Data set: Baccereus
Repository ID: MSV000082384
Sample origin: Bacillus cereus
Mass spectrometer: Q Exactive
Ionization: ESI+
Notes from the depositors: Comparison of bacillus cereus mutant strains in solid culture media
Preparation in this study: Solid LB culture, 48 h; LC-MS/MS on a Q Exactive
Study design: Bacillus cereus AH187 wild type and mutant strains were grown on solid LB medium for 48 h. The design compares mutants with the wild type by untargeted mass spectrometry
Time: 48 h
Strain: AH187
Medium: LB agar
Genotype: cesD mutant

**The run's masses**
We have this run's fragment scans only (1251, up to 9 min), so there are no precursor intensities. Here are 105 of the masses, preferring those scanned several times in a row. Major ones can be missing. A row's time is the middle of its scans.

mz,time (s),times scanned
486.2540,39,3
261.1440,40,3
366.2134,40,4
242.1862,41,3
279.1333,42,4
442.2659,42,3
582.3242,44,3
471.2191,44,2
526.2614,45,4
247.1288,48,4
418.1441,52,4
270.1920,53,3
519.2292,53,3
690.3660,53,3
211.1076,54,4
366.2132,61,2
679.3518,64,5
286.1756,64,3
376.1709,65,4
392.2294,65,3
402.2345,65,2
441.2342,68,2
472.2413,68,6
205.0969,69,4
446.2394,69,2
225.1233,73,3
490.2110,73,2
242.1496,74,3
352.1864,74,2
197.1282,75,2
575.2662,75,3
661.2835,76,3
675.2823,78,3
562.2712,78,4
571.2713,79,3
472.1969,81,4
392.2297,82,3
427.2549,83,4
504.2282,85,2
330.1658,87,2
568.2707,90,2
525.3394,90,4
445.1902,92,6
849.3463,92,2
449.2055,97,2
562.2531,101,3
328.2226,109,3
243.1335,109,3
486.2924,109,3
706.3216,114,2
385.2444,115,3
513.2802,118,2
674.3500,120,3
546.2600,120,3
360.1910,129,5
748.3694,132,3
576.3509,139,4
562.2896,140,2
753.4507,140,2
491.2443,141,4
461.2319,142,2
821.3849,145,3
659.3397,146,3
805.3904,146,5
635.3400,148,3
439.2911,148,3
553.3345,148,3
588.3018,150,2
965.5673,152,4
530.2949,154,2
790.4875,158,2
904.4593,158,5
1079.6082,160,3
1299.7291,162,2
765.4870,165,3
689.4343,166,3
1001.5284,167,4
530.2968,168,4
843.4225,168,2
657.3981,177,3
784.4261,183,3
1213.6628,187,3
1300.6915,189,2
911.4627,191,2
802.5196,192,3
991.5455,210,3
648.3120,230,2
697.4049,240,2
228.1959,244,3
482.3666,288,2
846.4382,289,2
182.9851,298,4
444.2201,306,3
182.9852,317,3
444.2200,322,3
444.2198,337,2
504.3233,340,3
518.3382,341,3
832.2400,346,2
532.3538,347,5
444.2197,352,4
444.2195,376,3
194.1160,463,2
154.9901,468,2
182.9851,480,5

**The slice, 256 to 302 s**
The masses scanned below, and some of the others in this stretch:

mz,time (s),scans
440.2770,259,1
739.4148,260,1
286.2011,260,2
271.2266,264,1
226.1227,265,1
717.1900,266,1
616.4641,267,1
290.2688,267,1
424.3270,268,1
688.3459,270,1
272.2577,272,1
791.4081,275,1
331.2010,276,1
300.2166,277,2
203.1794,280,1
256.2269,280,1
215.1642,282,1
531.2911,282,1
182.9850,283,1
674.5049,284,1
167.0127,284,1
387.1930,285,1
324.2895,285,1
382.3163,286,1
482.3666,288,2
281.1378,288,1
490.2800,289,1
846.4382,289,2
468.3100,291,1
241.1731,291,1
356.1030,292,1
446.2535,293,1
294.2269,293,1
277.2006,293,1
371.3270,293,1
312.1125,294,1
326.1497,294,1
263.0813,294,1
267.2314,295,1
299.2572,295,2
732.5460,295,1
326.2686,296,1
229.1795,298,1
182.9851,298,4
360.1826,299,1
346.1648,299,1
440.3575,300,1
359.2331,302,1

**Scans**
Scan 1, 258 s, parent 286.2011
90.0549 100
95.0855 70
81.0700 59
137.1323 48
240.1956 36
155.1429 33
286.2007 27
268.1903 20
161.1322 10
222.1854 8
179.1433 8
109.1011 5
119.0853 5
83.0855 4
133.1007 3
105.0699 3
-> Composition C15H28NO4+; not identified further. Estimated probability 1.00. Class: Carboxylic acids and derivatives.
Annotated peaks:
- 81.0700 C6H9+
- 83.0855 C6H11+
- 90.0549 C3H8NO2+
- 95.0855 C7H11+
- 109.1011 C8H13+
- 119.0853 C9H11+
- 137.1323 C10H17+
- 155.1429 C10H19O+
- 161.1322 C12H17+
- 179.1433 C12H19O+
- 222.1854 C14H24NO+ loss of CH2O2 + H2O
- 240.1956 C14H26NO2+ loss of CH2O2
- 268.1903 C15H26NO3+ loss of H2O
- 286.2007 C15H28NO4+ (precursor)

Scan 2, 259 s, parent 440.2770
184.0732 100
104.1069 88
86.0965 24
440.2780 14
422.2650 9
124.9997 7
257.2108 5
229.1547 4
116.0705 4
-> LPC 12:0, C20H42NO7P, [M+H]+; lysophosphatidylcholine by its class-specific fragments.
Annotated peaks:
- 86.0965 C5H12N+
- 104.1069 C5H14NO+
- 124.9997 C2H6O4P+
- 184.0732 C5H15NO4P+
- 257.2108 C15H29O3+
- 422.2650 C20H41NO6P+ loss of H2O
- 440.2780 C20H43NO7P+ (precursor)

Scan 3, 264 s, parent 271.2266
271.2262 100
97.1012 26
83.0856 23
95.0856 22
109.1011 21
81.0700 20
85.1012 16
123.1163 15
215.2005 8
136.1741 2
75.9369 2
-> Composition C16H31O3+; not identified further. Estimated probability 0.99.
Annotated peaks:
- 81.0700 C6H9+
- 83.0856 C6H11+
- 85.1012 C6H13+
- 95.0856 C7H11+
- 97.1012 C7H13+
- 109.1011 C8H13+
- 123.1163 C9H15+
- 215.2005 C13H27O2+ loss of C3H4O
- 271.2262 C16H31O3+ (precursor)

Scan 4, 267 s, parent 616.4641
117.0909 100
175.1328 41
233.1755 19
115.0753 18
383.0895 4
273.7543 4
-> PPG (10), CC(O)COC(C)COC(C)COC(C)COC(C)COC(C)COC(C)COC(C)COC(C)COC(C)CO or a close isomer (C30H62O11, [M+NH4]+). Estimated probability 0.93. Class: Organooxygen compounds.
Annotated peaks:
- 115.0753 C6H11O2+
- 117.0909 C6H13O2+
- 175.1328 C9H19O3+
- 233.1755 C12H25O4+
Ranked candidates for C30H62O11 [M+NH4]+:
- PPG (10), CC(O)COC(C)COC(C)COC(C)COC(C)COC(C)COC(C)COC(C)COC(C)COC(C)CO: 0.47
- CC(O)COC(C)COC(C)COC(C)COC(C)COCC(C)OCC(C)OCC(C)OCC(C)OCC(C)O: 0.10
- something else: 0.43

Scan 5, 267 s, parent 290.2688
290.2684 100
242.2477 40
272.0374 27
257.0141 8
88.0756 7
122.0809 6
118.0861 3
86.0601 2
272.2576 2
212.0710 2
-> Composition C16H36NO3+; not identified further. Estimated probability 0.99. Class: Organonitrogen compounds.
Annotated peaks:
- 86.0601 C4H8NO+
- 88.0756 C4H10NO+
- 118.0861 C5H12NO2+
- 122.0809 C4H12NO3+
- 242.2477 C15H32NO+ loss of CH4O2
- 272.2576 C16H34NO2+ loss of H2O
- 290.2684 C16H36NO3+ (precursor)
Ranked candidates for C16H35NO3 [M+H]+:
- N,N-bis(2-hydroxyethyl)dodecan-1-amine oxide, CCCCCCCCCCCC[N+]([O-])(CCO)CCO: 0.49
- something else: 0.51

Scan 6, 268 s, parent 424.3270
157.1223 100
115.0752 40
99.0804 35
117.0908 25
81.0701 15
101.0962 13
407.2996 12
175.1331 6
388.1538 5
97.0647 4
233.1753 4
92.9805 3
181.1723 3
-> [M+NH4]+ of C21H42O7; best candidate, uncertain: C=CCOCC(C)OCC(C)OCC(C)OCC(C)OCC(C)OCC(C)O. Estimated probability 0.63. Class: Organooxygen compounds.
Annotated peaks:
- 81.0701 C6H9+
- 97.0647 C6H9O+
- 99.0804 C6H11O+
- 101.0962 C6H13O+
- 115.0752 C6H11O2+
- 117.0908 C6H13O2+
- 157.1223 C9H17O2+
- 175.1331 C9H19O3+
- 407.2996 C21H43O7+ loss of NH3
Ranked candidates for C21H42O7 [M+NH4]+:
- C=CCOCC(C)OCC(C)OCC(C)OCC(C)OCC(C)OCC(C)O: 0.63
- something else: 0.37

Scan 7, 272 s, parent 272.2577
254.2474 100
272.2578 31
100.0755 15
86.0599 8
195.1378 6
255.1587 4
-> C16H34NO2+; most likely C16H33NO2 as [M+H]+. No structure assigned. Estimated probability 0.80.
Annotated peaks:
- 86.0599 C4H8NO+
- 100.0755 C5H10NO+
- 254.2474 C16H32NO+ loss of H2O
- 272.2578 C16H34NO2+ (precursor)
Ranked candidates for C16H33NO2 [M+H]+:
- CCCCCCCCCCCCN1CCOC(O)C1 (in silico): 0.11
- something else: 0.89

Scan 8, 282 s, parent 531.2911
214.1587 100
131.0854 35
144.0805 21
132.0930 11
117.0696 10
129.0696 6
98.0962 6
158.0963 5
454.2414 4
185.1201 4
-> By mass alone: 158.0963 C11H12N+, 144.0805 C10H10N+, 131.0854 C10H11+, 129.0696 C10H9+, 117.0696 C9H9+, 98.0962 C6H12N+. Formula candidates: C25H43N2O10+ 0.23.

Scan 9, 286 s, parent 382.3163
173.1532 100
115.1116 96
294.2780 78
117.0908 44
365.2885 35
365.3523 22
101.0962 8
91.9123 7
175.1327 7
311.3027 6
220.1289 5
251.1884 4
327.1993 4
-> C19H44NO6+; most likely C19H40O6 as [M+NH4]+. No structure assigned. Estimated probability 0.95. Class: Organooxygen compounds.
Annotated peaks:
- 101.0962 C6H13O+
- 115.1116 C7H15O+
- 117.0908 C6H13O2+
- 173.1532 C10H21O2+
- 175.1327 C9H19O3+
- 365.2885 C19H41O6+ loss of NH3
Ranked candidates for C19H40O6 [M+NH4]+:
- 5,8,11,14-tetramethyl-4,7,10,13,16-pentaoxaicosan-2-ol, CCCCOCC(C)OCC(C)OCC(C)OCC(C)OCC(C)O: 0.47
- CCCCOC(C)COC(C)COC(C)COC(C)COC(C)CO: 0.11
- CC(C)COC(C)COC(C)COC(C)COC(C)COC(C)CO: 0.09
- something else: 0.33

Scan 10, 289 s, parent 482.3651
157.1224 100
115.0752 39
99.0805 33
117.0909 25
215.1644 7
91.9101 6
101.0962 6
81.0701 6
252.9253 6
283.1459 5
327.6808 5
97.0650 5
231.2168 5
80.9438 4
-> C24H52NO8+; most likely C24H48O8 as [M+NH4]+. No structure assigned. Estimated probability 0.85. Class: Organooxygen compounds.
Annotated peaks:
- 81.0701 C6H9+
- 97.0650 C6H9O+
- 99.0805 C6H11O+
- 101.0962 C6H13O+
- 115.0752 C6H11O2+
- 117.0909 C6H13O2+
- 157.1224 C9H17O2+
- 215.1644 C12H23O3+
Ranked candidates for C24H48O8 [M+NH4]+:
- C=CCOCC(C)OCC(C)OCC(C)OCC(C)OCC(C)OCC(C)OCC(C)O (in silico): 0.18
- C=CCOC(C)COC(C)COC(C)COC(C)COC(C)COC(C)COC(C)CO (in silico): 0.03
- something else: 0.79

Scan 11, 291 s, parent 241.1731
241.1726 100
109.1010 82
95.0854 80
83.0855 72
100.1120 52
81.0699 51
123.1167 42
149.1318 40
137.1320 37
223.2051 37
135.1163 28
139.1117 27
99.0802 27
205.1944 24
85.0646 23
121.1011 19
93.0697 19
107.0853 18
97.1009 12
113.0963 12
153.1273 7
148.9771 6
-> Best ion formula, uncertain: C13H25N2S+. Estimated probability 0.57.
Annotated peaks:
- 81.0699 C6H9+
- 83.0855 C6H11+
- 93.0697 C7H9+
- 95.0854 C7H11+
- 97.1009 C7H13+
- 100.1120 C6H14N+
- 107.0853 C8H11+
- 109.1010 C8H13+
- 121.1011 C9H13+
- 123.1167 C9H15+
- 135.1163 C10H15+
- 137.1320 C10H17+
- 149.1318 C11H17+ loss of C2H8N2S
- 241.1726 C13H25N2S+ (precursor)

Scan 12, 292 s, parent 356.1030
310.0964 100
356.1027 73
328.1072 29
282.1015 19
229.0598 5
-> Likely Pityriacitrin B, O=C(O)c1cc2c([nH]c3ccccc32)c(C(=O)c2c[nH]c3ccccc23)n1 (C21H13N3O3, [M+H]+). Estimated probability 0.74. Class: Harmala alkaloids.
Annotated peaks:
- 229.0598 C12H9N2O3+
- 282.1015 C19H12N3+ loss of C2H2O3
- 310.0964 C20H12N3O+ loss of CH2O2
- 328.1072 C20H14N3O2+ loss of CO
- 356.1027 C21H14N3O3+ (precursor)
Ranked candidates for C21H13N3O3 [M+H]+:
- Pityriacitrin B, O=C(O)c1cc2c([nH]c3ccccc32)c(C(=O)c2c[nH]c3ccccc23)n1: 0.74
- something else: 0.26

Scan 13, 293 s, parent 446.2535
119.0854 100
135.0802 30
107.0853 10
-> C25H36NO6+; most likely C25H32O6 as [M+NH4]+. No structure assigned. Estimated probability 0.90.
Annotated peaks:
- 107.0853 C8H11+
- 119.0854 C9H11+
- 135.0802 C9H11O+
Ranked candidates for C25H32O6 [M+NH4]+:
- Cc1ccc(C2OC(C(O)CO)C3OC(c4ccc(C)c(C)c4)OC(C)C3O2)cc1C: 0.13
- Cc1ccc(C2OC3COC(c4ccc(C(C)C)cc4)OC3C(C(O)CO)O2)cc1C: 0.09
- Cc1ccc(C2OCC3OC(c4ccc(C(C)C)cc4)OC(C(O)CO)C3O2)cc1C: 0.05
- something else: 0.73

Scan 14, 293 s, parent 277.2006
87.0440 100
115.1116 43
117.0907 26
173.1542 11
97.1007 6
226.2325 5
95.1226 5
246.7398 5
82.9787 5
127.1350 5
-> C14H29O5+; most likely C14H28O5 as [M+H]+. No structure assigned. Estimated probability 0.98.
Annotated peaks:
- 87.0440 C4H7O2+
- 97.1007 C7H13+
- 115.1116 C7H15O+
- 117.0907 C6H13O2+
- 173.1542 C10H21O2+

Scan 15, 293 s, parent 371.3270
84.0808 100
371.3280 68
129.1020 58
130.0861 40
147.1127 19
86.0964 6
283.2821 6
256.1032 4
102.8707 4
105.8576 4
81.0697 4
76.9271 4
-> Level 2: C21H42N2O3 | [M+H]+ | CCCCCCCCCCCCCCC(=O)NC(CCCCN)C(=O)O Chain, branch and double-bond positions are not determined.
Annotated peaks:
- 81.0697 C6H9+
- 84.0808 C5H10N+
- 129.1020 C6H13N2O+
- 130.0861 C6H12NO2+
- 147.1127 C6H15N2O2+
- 371.3280 C21H43N2O3+ (precursor)

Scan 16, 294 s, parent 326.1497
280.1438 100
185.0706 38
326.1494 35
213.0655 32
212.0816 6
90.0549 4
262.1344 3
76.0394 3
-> C18H20N3O3+; most likely C18H19N3O3 as [M+H]+. No structure assigned. Estimated probability 1.00.
Annotated peaks:
- 90.0549 C3H8NO2+
- 185.0706 C11H9N2O+
- 212.0816 C12H10N3O+
- 213.0655 C12H9N2O2+
- 280.1438 C17H18N3O+ loss of CH2O2
- 326.1494 C18H20N3O3+ (precursor)
Ranked candidates for C18H19N3O3 [M+H]+:
- CCC(C)C(NC(=O)c1cc2c(cn1)[nH]c1ccccc12)C(=O)O: 0.05
- CC(C)CC(NC(=O)c1nccc2c1[nH]c1ccccc12)C(=O)O (in silico): 0.04
- CC(C)CC(NC(=O)c1cc2c(cn1)[nH]c1ccccc12)C(=O)O: 0.03
- something else: 0.88

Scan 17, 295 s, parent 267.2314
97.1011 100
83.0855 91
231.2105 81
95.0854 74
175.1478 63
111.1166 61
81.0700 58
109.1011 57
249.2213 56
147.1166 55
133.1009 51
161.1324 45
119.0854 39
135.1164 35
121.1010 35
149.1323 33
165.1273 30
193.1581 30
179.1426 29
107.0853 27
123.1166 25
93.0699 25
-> Composition C17H31O2+; not identified further. Estimated probability 1.00.
Annotated peaks:
- 81.0700 C6H9+
- 83.0855 C6H11+
- 93.0699 C7H9+
- 95.0854 C7H11+
- 97.1011 C7H13+
- 107.0853 C8H11+
- 109.1011 C8H13+
- 111.1166 C8H15+
- 119.0854 C9H11+
- 121.1010 C9H13+
- 123.1166 C9H15+
- 133.1009 C10H13+
- 135.1164 C10H15+
- 149.1323 C11H17+
- 165.1273 C11H17O+
- 179.1426 C12H19O+ loss of C5H12O
- 193.1581 C13H21O+ loss of C4H10O
- 231.2105 C17H27+ loss of 2 H2O
- 249.2213 C17H29O+ loss of H2O

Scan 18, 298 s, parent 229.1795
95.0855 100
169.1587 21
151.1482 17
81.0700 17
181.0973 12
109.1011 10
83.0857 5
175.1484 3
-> C13H25O3+; most likely C13H24O3 as [M+H]+. No structure assigned. Estimated probability 0.87.
Annotated peaks:
- 81.0700 C6H9+
- 83.0857 C6H11+
- 95.0855 C7H11+
- 109.1011 C8H13+
- 151.1482 C11H19+ loss of C2H6O3
- 169.1587 C11H21O+ loss of C2H4O2
Ranked candidates for C13H24O3 [M+H]+:
- 10-oxoundecyl acetate, CC(=O)CCCCCCCCCOC(C)=O: 0.09
- 11-hydroxyundec-2-enyl acetate, CC(=O)OCC=CCCCCCCCCO: 0.04
- something else: 0.87

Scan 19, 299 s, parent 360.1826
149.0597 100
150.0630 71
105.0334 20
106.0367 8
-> Best ion formula, uncertain: C20H26NO5+. Estimated probability 0.53.
Annotated peaks:
- 105.0334 C7H5O+
- 149.0597 C9H9O2+

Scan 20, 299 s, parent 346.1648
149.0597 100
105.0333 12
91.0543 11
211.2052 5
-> C19H24NO5+; most likely C19H20O5 as [M+NH4]+. No structure assigned. Estimated probability 0.82.
Annotated peaks:
- 91.0543 C7H7+
- 105.0333 C7H5O+
- 149.0597 C9H9O2+

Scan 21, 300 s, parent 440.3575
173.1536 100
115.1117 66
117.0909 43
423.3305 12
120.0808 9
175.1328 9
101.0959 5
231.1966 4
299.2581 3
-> C22H50NO7+; most likely C22H46O7 as [M+NH4]+. No structure assigned. Estimated probability 0.99. Class: Organooxygen compounds.
Annotated peaks:
- 101.0959 C6H13O+
- 115.1117 C7H15O+
- 117.0909 C6H13O2+
- 173.1536 C10H21O2+
- 175.1328 C9H19O3+
- 423.3305 C22H47O7+ loss of NH3
Ranked candidates for C22H46O7 [M+NH4]+:
- CCCCOCC(C)OCC(C)OCC(C)OCC(C)OCC(C)OCC(C)O: 0.42
- CCCCOC(C)COC(C)COC(C)COC(C)COC(C)COC(C)CO: 0.18
- CC(C)COC(C)COC(C)COC(C)COC(C)COC(C)COC(C)CO: 0.09
- something else: 0.31

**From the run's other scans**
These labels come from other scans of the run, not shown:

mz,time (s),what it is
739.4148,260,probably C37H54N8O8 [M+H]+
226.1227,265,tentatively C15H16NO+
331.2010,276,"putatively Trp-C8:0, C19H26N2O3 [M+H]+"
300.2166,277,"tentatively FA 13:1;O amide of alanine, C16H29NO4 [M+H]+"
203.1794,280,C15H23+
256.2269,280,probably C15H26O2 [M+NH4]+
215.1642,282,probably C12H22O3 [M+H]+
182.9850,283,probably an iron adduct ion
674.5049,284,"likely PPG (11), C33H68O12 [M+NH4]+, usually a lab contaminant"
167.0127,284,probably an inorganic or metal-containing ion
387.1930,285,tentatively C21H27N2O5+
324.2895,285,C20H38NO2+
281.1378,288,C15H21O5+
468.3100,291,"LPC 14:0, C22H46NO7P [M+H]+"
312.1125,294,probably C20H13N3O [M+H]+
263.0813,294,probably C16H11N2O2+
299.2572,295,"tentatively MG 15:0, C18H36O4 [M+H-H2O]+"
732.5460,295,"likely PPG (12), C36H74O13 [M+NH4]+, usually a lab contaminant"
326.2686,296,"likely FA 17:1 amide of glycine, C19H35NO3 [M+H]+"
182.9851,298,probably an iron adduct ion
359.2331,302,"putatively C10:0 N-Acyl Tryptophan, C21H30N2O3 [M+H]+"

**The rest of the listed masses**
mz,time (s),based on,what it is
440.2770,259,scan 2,"LPC 12:0, C20H42NO7P [M+H]+"
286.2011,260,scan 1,C15H28NO4+
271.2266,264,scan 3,C16H31O3+
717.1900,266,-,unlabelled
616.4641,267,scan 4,"PPG (10) or an isomer, C30H62O11 [M+NH4]+, usually a lab contaminant"
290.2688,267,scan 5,C16H36NO3+
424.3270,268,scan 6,"tentatively C=CCOCC(C)OCC(C)OCC(C)OCC(C)OCC(C)OCC(C)O, C21H42O7 [M+NH4]+, usually a lab contaminant"
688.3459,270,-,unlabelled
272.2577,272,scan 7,probably C16H33NO2 [M+H]+
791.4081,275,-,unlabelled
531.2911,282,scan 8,unlabelled
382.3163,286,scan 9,probably C19H40O6 [M+NH4]+
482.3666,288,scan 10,probably C24H48O8 [M+NH4]+
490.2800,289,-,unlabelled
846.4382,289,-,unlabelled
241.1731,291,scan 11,tentatively C13H25N2S+
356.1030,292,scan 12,"likely Pityriacitrin B, C21H13N3O3 [M+H]+"
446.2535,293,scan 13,probably C25H32O6 [M+NH4]+
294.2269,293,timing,probably [M+NH4]+ of the molecule that gives 277.2006 (C14H28O5)
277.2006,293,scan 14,probably C14H28O5 [M+H]+
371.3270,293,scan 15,"putatively CCCCCCCCCCCCCCC(=O)NC(CCCCN)C(=O)O or an isomer, C21H42N2O3 [M+H]+"
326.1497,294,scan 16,probably C18H19N3O3 [M+H]+
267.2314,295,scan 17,C17H31O2+
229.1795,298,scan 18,probably C13H24O3 [M+H]+
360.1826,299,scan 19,tentatively C20H26NO5+
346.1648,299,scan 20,probably C19H20O5 [M+NH4]+
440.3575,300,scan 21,probably C22H46O7 [M+NH4]+

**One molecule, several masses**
- At 293 s, 2 masses probably come from one molecule, C14H28O5: 277.2006 [M+H]+ and 294.2269 [M+NH4]+.